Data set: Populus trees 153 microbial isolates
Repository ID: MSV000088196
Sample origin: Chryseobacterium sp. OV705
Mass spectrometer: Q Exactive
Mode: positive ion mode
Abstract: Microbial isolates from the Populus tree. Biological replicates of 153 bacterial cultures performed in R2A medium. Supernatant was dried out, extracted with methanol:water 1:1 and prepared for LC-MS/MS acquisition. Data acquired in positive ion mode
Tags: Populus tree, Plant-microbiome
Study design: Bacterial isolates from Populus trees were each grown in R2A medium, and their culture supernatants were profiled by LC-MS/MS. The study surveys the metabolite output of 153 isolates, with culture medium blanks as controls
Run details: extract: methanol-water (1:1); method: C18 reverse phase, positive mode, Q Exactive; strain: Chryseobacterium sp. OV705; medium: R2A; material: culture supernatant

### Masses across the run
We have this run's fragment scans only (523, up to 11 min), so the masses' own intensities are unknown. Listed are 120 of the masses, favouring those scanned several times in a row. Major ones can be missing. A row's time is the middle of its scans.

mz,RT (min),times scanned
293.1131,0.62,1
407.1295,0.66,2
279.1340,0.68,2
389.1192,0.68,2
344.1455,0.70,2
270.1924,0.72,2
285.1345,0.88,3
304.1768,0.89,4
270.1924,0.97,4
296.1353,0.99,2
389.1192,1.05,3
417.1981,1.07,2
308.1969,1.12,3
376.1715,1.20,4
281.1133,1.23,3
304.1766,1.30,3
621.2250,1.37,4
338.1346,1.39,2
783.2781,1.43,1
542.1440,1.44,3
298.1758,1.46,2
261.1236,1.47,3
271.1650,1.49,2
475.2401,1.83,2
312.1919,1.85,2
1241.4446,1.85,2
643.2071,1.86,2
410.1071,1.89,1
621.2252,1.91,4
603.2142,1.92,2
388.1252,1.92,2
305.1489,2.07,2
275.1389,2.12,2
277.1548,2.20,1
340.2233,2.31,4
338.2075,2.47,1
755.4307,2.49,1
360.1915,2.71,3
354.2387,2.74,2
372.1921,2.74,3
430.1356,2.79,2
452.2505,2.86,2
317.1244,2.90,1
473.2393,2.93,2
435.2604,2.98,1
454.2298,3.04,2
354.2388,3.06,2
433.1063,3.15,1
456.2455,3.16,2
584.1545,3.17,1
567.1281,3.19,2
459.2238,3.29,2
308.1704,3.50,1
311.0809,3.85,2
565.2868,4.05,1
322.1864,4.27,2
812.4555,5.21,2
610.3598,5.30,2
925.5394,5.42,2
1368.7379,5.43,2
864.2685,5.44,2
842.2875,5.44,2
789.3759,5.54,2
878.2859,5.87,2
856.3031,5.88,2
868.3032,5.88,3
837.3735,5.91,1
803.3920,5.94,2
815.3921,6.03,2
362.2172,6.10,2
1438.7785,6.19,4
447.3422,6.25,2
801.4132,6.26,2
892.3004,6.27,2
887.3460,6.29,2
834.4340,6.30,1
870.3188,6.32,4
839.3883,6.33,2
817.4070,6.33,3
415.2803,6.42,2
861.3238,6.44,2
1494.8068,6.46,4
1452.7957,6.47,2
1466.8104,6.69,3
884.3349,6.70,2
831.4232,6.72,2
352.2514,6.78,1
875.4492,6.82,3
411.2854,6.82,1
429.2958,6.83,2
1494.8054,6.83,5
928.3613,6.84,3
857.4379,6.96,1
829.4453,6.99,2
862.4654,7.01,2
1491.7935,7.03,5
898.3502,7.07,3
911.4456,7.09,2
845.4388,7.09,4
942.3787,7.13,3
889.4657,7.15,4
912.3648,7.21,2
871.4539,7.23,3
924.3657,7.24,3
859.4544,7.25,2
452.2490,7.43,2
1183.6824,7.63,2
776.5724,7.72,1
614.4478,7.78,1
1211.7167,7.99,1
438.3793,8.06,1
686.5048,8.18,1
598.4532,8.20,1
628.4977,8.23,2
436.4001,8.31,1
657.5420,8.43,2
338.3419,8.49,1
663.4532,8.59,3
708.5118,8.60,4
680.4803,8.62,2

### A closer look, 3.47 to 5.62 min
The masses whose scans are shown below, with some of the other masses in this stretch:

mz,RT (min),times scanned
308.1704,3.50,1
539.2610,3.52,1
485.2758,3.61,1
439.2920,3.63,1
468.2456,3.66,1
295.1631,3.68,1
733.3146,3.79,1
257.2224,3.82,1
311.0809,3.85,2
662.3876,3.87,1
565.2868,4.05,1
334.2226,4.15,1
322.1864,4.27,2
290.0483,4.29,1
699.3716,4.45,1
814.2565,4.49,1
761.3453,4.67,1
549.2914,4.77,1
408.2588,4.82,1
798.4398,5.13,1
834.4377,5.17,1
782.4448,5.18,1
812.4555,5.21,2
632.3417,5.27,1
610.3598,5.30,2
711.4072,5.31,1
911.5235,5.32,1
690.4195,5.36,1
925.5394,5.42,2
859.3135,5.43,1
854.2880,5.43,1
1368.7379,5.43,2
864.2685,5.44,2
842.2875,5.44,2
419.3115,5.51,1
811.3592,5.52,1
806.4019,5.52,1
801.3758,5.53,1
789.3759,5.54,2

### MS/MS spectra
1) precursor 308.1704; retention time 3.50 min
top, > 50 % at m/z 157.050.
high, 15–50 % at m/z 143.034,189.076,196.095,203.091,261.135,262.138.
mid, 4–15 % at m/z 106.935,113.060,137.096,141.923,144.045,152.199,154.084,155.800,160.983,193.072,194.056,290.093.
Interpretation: Ion C13H26NO7+, likely [M+NH4]+ of C13H22O7; structure open. Estimated probability 0.92.
Assigned peaks:
  113.060: C6H9O2+
  137.096: C9H13O+
  143.034: C6H7O4+
  157.050: C7H9O4+
  189.076: C8H13O5+
  203.091: C9H15O5+

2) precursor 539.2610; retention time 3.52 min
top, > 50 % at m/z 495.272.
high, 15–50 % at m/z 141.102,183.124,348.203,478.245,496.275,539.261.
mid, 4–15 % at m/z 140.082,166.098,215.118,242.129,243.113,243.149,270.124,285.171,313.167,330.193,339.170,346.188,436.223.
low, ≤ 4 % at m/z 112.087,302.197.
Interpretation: Ion C27H35N6O6+, likely [M+H]+ of C27H34N6O6; structure open. Estimated probability 0.95.
Assigned peaks:
  140.082: C6H10N3O+
  141.102: C7H13N2O+
  166.098: C8H12N3O+
  183.124: C8H15N4O+
  215.118: C13H15N2O+
  242.129: C14H16N3O+
  243.113: C14H15N2O2+
  243.149: C15H19N2O+
  270.124: C15H16N3O2+
  313.167: C17H21N4O2+
  330.193: C17H24N5O2+
  339.170: C20H23N2O3+
  346.188: C17H24N5O3+
  348.203: C17H26N5O3+
  436.223: C25H30N3O4+
  478.245: C26H32N5O4+
  495.272: C26H35N6O4+
  539.261: precursor

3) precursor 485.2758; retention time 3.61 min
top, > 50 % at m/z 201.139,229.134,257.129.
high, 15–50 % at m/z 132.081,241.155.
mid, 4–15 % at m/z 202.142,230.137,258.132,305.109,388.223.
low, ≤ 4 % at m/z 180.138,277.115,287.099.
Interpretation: Ion C26H37N4O5+, likely [M+H]+ of C26H36N4O5; structure open. Estimated probability 0.95.
Assigned peaks:
  132.081: C9H10N+
  201.139: C13H17N2+
  229.134: C14H17N2O+
  241.155: C12H21N2O3+
  257.129: C15H17N2O2+
  388.223: C21H30N3O4+

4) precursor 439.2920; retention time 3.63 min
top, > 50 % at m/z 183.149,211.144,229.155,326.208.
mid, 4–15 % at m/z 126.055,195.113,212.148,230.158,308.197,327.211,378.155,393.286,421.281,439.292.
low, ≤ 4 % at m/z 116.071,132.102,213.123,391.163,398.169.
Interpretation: Ion C22H39N4O5+, likely [M+H]+ of C22H38N4O5; structure open. Estimated probability 0.99. Class: Polypeptides.
Chance of each structure for C22H38N4O5 [M+H]+:
  CC(C)CC(N)C(=O)N1CCCC1C(=O)N1CCCC1C(=O)NC(CC(C)C)C(=O)O 9%
  CCC(C)C(N)C(=O)N1CCCC1C(=O)N1CCCC1C(=O)NC(CC(C)C)C(=O)O (in silico) 7%
  CCC(C)C(NC(=O)C1CCCN1C(=O)C1CCCN1C(=O)C(N)CC(C)C)C(=O)O (in silico) 4%
  CCC(C)C(N)C(=O)N1CCCC1C(=O)N1CCCC1C(=O)NC(C(=O)O)C(C)CC (in silico) 4%
  not listed 76%
Assigned peaks:
  126.055: C6H8NO2+
  183.149: C10H19N2O+
  195.113: C10H15N2O2+
  211.144: C11H19N2O2+
  229.155: C11H21N2O3+
  308.197: C16H26N3O3+
  326.208: C16H28N3O4+
  393.286: C21H37N4O3+
  421.281: C22H37N4O4+
  439.292: precursor

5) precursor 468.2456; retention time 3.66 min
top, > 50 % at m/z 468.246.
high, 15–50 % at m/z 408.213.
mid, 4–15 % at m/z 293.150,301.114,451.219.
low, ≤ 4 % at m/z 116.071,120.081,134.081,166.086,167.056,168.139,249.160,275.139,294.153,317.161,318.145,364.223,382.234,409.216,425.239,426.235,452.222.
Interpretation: Precursor loses NH3 to 451.219. Low-mass fragments fit 168.139 C10H18NO+, 134.081 C5H12NO3+. Formula: undetermined. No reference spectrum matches.

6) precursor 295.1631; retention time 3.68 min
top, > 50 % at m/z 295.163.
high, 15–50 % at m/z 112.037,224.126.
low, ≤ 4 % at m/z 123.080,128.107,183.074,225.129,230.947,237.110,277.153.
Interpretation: Ion C13H24N2NaO4+, likely [M+Na]+ of C13H24N2O4; structure open. Estimated probability 0.79.
Assigned peaks:
  112.037: C3H7NNaO2+
  224.126: C10H19NNaO3+
  295.163: precursor

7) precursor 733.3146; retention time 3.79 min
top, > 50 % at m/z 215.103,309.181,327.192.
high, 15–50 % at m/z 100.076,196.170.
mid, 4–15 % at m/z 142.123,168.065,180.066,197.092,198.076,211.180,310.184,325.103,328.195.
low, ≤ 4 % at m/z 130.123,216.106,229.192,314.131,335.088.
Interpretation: Low-mass fragments fit 168.065 C8H10NO3+, 100.076 C5H10NO+. Ranked ion formulas (unconfirmed): C31H49N4O16+, score 0.19. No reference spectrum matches.

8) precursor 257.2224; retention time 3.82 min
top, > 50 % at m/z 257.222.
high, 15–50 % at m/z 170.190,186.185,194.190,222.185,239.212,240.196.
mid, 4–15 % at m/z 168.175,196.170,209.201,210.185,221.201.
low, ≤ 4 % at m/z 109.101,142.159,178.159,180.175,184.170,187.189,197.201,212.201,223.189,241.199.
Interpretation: Ion formula C14H29N2O2+; adduct and structure open. Estimated probability 0.97.
Assigned peaks:
  109.101: C8H13+
  142.159: C9H20N+
  168.175: C11H22N+
  170.190: C11H24N+
  178.159: C12H20N+
  180.175: C12H22N+
  184.170: C11H22NO+
  186.185: C11H24NO+
  194.190: C13H24N+
  196.170: C12H22NO+
  197.201: C12H25N2+
  209.201: C13H25N2+
  210.185: C13H24NO+
  212.201: C13H26NO+
  221.201: C14H25N2+
  222.185: C14H24NO+
  239.212: C14H27N2O+
  240.196: C14H26NO2+
  257.222: precursor

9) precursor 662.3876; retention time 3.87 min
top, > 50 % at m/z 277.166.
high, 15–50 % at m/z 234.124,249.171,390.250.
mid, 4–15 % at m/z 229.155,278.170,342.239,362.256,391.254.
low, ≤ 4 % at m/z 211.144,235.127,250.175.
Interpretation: Ion formula probably C32H52N7O8+. Another ion of the same compound would help confirm this. Estimated probability 0.56.
Assigned peaks:
  229.155: C11H21N2O3+
  234.124: C12H16N3O2+
  249.171: C13H21N4O+
  277.166: C14H21N4O2+
  362.256: C19H32N5O2+

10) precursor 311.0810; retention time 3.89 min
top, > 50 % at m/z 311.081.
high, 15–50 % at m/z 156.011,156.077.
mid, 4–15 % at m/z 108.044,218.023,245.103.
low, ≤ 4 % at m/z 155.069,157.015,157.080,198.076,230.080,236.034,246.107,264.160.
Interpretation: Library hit: Sulfadimethoxine; C12H14N4O4S; [M+H]+; COc1cc(NS(=O)(=O)c2ccc(N)cc2)nc(OC)n1.
Assigned peaks:
  108.044: C6H6NO+
  156.011: C6H6NO2S+ (piece *S(=O)(=O)c1ccc(N)cc1)
  156.077: C6H10N3O2+ (piece *Nc1cc(OC)nc(OC)n1)
  218.023: C6H8N3O4S+ (piece *S(=O)(=O)Nc1cc(OC)nc(OC)n1)
  245.103: C12H13N4O2+
  311.081: precursor

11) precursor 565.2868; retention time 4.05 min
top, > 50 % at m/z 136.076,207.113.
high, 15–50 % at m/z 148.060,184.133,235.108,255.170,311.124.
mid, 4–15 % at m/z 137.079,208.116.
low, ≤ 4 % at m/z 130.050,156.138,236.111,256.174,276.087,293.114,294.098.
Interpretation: Low-mass fragments fit 136.076 C8H10NO+. Often a marker: 136.076 (tyrosine immonium); isomers are possible. Ranked ion formulas (unconfirmed): C27H41N4O9+, score 0.33. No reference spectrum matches.

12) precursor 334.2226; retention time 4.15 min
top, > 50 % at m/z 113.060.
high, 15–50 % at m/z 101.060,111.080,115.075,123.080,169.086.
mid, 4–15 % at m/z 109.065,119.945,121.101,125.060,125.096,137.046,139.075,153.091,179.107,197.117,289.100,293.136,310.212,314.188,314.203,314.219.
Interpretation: Ion C16H32NO6+, likely [M+NH4]+ of C16H28O6; structure open. Estimated probability 0.84.
Assigned peaks:
  101.060: C5H9O2+
  109.065: C7H9O+
  111.080: C7H11O+
  113.060: C6H9O2+
  115.075: C6H11O2+
  121.101: C9H13+
  123.080: C8H11O+
  125.060: C7H9O2+
  125.096: C8H13O+
  139.075: C8H11O2+
  153.091: C9H13O2+
  169.086: C9H13O3+
  179.107: C11H15O2+

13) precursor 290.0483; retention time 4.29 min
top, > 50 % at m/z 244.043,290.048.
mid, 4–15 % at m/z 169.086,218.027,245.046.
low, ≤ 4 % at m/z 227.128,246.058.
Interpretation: Ion C14H12NO4S+, likely [M+H]+ of C14H11NO4S; structure open. Estimated probability 0.84.
Assigned peaks:
  218.027: C11H8NO2S+
  244.043: C13H10NO2S+
  290.048: precursor

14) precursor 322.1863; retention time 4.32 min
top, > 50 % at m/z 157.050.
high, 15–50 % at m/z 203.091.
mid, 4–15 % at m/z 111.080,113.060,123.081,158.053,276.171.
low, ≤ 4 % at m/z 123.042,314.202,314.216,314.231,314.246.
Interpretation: Ion C14H28NO7+, likely [M+NH4]+ of C14H24O7; structure open. Estimated probability 0.88.
Assigned peaks:
  111.080: C7H11O+
  113.060: C6H9O2+
  123.081: C8H11O+
  157.050: C7H9O4+
  203.091: C9H15O5+

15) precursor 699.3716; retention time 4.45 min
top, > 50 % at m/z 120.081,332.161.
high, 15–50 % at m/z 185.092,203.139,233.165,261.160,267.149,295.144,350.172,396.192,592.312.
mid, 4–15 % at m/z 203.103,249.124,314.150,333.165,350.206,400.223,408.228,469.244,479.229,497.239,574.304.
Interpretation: Ion C35H51N6O9+, likely [M+H]+ of C35H50N6O9; structure open. Estimated probability 1.00. Class: Carboxylic acids and derivatives.
Assigned peaks:
  120.081: C8H10N+
  185.092: C8H13N2O3+
  203.103: C8H15N2O4+
  203.139: C9H19N2O3+
  233.165: C14H21N2O+
  249.124: C13H17N2O3+
  261.160: C15H21N2O2+
  267.149: C17H19N2O+
  295.144: C18H19N2O2+
  314.150: C17H20N3O3+
  332.161: C17H22N3O4+
  350.172: C17H24N3O5+
  396.192: C22H26N3O4+
  400.223: C22H30N3O4+
  408.228: C24H30N3O3+
  497.239: C26H33N4O6+
  592.312: C32H42N5O6+

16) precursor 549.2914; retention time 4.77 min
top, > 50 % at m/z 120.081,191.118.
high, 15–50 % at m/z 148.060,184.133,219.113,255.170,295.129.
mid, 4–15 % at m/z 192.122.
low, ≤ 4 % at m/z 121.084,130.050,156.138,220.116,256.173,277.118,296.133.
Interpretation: Ion formula C27H41N4O8+; adduct and structure open. Estimated probability 1.00.
Assigned peaks:
  120.081: C8H10N+
  148.060: C5H10NO4+
  184.133: C10H18NO2+
  191.118: C11H15N2O+
  219.113: C12H15N2O2+
  255.170: C13H23N2O3+
  295.129: C14H19N2O5+

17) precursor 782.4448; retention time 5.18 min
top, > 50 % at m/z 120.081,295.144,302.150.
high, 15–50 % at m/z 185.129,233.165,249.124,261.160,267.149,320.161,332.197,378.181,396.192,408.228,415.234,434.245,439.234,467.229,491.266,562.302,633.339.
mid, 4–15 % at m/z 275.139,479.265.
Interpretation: Ion formula probably C40H60N7O9+. Estimated probability 0.56.
Assigned peaks:
  120.081: C8H10N+
  185.129: C9H17N2O2+
  233.165: C14H21N2O+
  249.124: C13H17N2O3+
  261.160: C15H21N2O2+
  267.149: C17H19N2O+
  275.139: C15H19N2O3+
  295.144: C18H19N2O2+
  302.150: C16H20N3O3+
  320.161: C16H22N3O4+
  332.197: C18H26N3O3+
  378.181: C22H24N3O3+
  408.228: C24H30N3O3+
  434.245: C26H32N3O3+
  633.339: C34H45N6O6+

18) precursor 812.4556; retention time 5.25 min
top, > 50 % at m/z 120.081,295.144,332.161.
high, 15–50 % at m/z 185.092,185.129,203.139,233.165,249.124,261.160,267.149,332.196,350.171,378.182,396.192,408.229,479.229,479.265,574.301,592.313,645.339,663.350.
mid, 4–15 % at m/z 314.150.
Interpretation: Low-mass fragments fit 120.081 C8H10N+. Often a marker: 120.081 (phenylalanine immonium); isomers are possible. Formula: undetermined. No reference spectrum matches.

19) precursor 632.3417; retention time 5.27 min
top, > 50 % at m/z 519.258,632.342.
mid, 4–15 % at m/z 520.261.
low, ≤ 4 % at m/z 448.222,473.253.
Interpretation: Ion C33H47N5NaO6+, likely [M+Na]+ of C33H47N5O6; structure open. Another ion of the same compound would help confirm this. Estimated probability 0.93.
Assigned peaks:
  473.253: C26H34N4NaO3+
  519.258: C27H36N4NaO5+
  632.342: precursor

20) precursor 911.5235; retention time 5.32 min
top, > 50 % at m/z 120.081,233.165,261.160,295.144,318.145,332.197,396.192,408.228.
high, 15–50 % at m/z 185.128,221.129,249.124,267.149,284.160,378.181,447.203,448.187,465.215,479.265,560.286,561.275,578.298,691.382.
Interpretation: Ion formula probably C46H71N8O11+. Estimated probability 0.57.
Chance of each structure for C46H67N7O11 [M+NH4]+:
  Kahalalide A, CCC(C)C(=O)NC(Cc1ccccc1)C(=O)NC1C(=O)NC(CC(C)C)C(=O)NC(Cc2ccccc2)C(=O)NC(CC(C)C)C(=O)NC(C(C)O)C(=O)NC(CO)C(=O)OC1C 20%
  not listed 80%
Assigned peaks:
  120.081: C8H10N+
  185.128: C9H17N2O2+
  221.129: C12H17N2O2+
  233.165: C14H21N2O+
  249.124: C13H17N2O3+
  261.160: C15H21N2O2+
  267.149: C17H19N2O+
  284.160: C13H22N3O4+
  295.144: C18H19N2O2+
  318.145: C16H20N3O4+
  332.197: C18H26N3O3+
  378.181: C22H24N3O3+
  408.228: C24H30N3O3+

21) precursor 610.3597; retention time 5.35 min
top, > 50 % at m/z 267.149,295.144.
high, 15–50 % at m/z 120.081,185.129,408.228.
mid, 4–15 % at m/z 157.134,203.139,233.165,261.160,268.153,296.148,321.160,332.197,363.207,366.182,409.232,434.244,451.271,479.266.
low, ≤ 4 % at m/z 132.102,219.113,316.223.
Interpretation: Elutes with scan 19, and the two masses fit one molecule, C33H47N5O6, as [M+Na]+ there and [M+H]+ here. So this ion is probably C33H48N5O6+.
Assigned peaks:
  120.081: C8H10N+
  157.134: C8H17N2O+
  185.129: C9H17N2O2+
  203.139: C9H19N2O3+
  233.165: C14H21N2O+
  261.160: C15H21N2O2+
  267.149: C17H19N2O+
  295.144: C18H19N2O2+
  321.160: C20H21N2O2+
  332.197: C18H26N3O3+
  363.207: C23H27N2O2+
  366.182: C21H24N3O3+
  408.228: C24H30N3O3+
  434.244: C26H32N3O3+
  451.271: C26H35N4O3+
  479.266: C27H35N4O4+

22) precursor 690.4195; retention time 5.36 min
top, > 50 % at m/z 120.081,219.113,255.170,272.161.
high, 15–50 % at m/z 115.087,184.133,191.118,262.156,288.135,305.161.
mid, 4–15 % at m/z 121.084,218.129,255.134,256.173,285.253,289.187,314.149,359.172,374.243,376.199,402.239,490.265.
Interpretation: Low-mass fragments fit 120.081 C8H10N+, 115.087 C5H11N2O+. Often a marker: 120.081 (phenylalanine immonium); isomers are possible. Formula: undetermined. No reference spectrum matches.

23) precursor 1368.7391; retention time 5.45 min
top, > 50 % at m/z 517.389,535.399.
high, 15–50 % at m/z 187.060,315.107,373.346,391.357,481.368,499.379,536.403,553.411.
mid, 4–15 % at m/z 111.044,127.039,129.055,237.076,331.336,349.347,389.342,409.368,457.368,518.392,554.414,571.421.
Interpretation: Low-mass fragments fit 129.055 C6H9O3+, 127.039 C6H7O3+, 111.044 C6H7O2+. Formula: undetermined. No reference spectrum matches.

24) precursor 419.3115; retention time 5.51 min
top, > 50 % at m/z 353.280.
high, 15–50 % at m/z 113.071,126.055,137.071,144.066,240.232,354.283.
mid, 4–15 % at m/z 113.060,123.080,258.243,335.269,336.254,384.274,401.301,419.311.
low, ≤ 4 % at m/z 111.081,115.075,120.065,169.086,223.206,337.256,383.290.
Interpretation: Ion C21H43N2O6+, likely [M+H]+ of C21H42N2O6; structure open. Estimated probability 0.96.
Assigned peaks:
  113.060: C6H9O2+
  113.071: C5H9N2O+
  123.080: C8H11O+
  126.055: C6H8NO2+
  137.071: C7H9N2O+
  144.066: C6H10NO3+
  240.232: C15H30NO+
  258.243: C15H32NO2+
  335.269: C20H35N2O2+
  336.254: C20H34NO3+
  353.280: C20H37N2O3+
  384.274: C21H38NO5+
  401.301: C21H41N2O5+
  419.311: precursor

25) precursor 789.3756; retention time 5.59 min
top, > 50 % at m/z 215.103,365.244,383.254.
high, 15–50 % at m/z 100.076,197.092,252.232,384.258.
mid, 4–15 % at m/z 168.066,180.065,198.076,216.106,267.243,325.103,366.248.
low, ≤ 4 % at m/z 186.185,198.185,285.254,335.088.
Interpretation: Low-mass fragments fit 168.066 C8H10NO3+, 100.076 C5H10NO+. Formula: undetermined. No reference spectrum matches.

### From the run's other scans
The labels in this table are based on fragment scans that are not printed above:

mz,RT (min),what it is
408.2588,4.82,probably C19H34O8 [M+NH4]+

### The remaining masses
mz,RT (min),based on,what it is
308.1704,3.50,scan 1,probably C13H22O7 [M+NH4]+
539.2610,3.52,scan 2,probably C27H34N6O6 [M+H]+
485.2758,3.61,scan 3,probably C26H36N4O5 [M+H]+
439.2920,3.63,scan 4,probably C22H38N4O5 [M+H]+
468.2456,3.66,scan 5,unassigned
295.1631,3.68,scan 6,probably C13H24N2O4 [M+Na]+
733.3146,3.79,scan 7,unassigned
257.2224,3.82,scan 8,C14H29N2O2+
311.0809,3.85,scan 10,"putatively Sulfadimethoxine, C12H14N4O4S [M+H]+, often an added standard"
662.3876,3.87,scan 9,tentatively C32H52N7O8+
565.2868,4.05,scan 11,unassigned
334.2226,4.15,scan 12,probably C16H28O6 [M+NH4]+
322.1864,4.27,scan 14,probably C14H24O7 [M+NH4]+
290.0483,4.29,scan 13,probably C14H11NO4S [M+H]+
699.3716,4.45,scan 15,probably C35H50N6O9 [M+H]+
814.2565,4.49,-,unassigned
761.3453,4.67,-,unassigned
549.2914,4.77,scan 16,C27H41N4O8+
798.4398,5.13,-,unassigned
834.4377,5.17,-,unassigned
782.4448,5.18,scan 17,tentatively C40H60N7O9+
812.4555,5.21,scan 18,unassigned
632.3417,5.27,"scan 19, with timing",probably [M+Na]+ of the molecule that gives 610.3598 (C33H47N5O6)
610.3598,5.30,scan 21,probably C33H47N5O6 [M+H]+
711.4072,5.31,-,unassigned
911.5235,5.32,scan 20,tentatively C46H71N8O11+
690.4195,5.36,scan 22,unassigned
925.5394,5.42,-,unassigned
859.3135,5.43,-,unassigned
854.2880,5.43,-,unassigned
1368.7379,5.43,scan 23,unassigned
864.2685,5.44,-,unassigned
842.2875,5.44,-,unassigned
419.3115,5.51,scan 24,probably C21H42N2O6 [M+H]+
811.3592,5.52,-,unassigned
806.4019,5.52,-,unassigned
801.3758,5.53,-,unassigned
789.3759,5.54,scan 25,unassigned

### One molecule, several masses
- At 5.30 min, 2 masses probably come from one molecule, C33H47N5O6: 610.3598 [M+H]+ and 632.3417 [M+Na]+.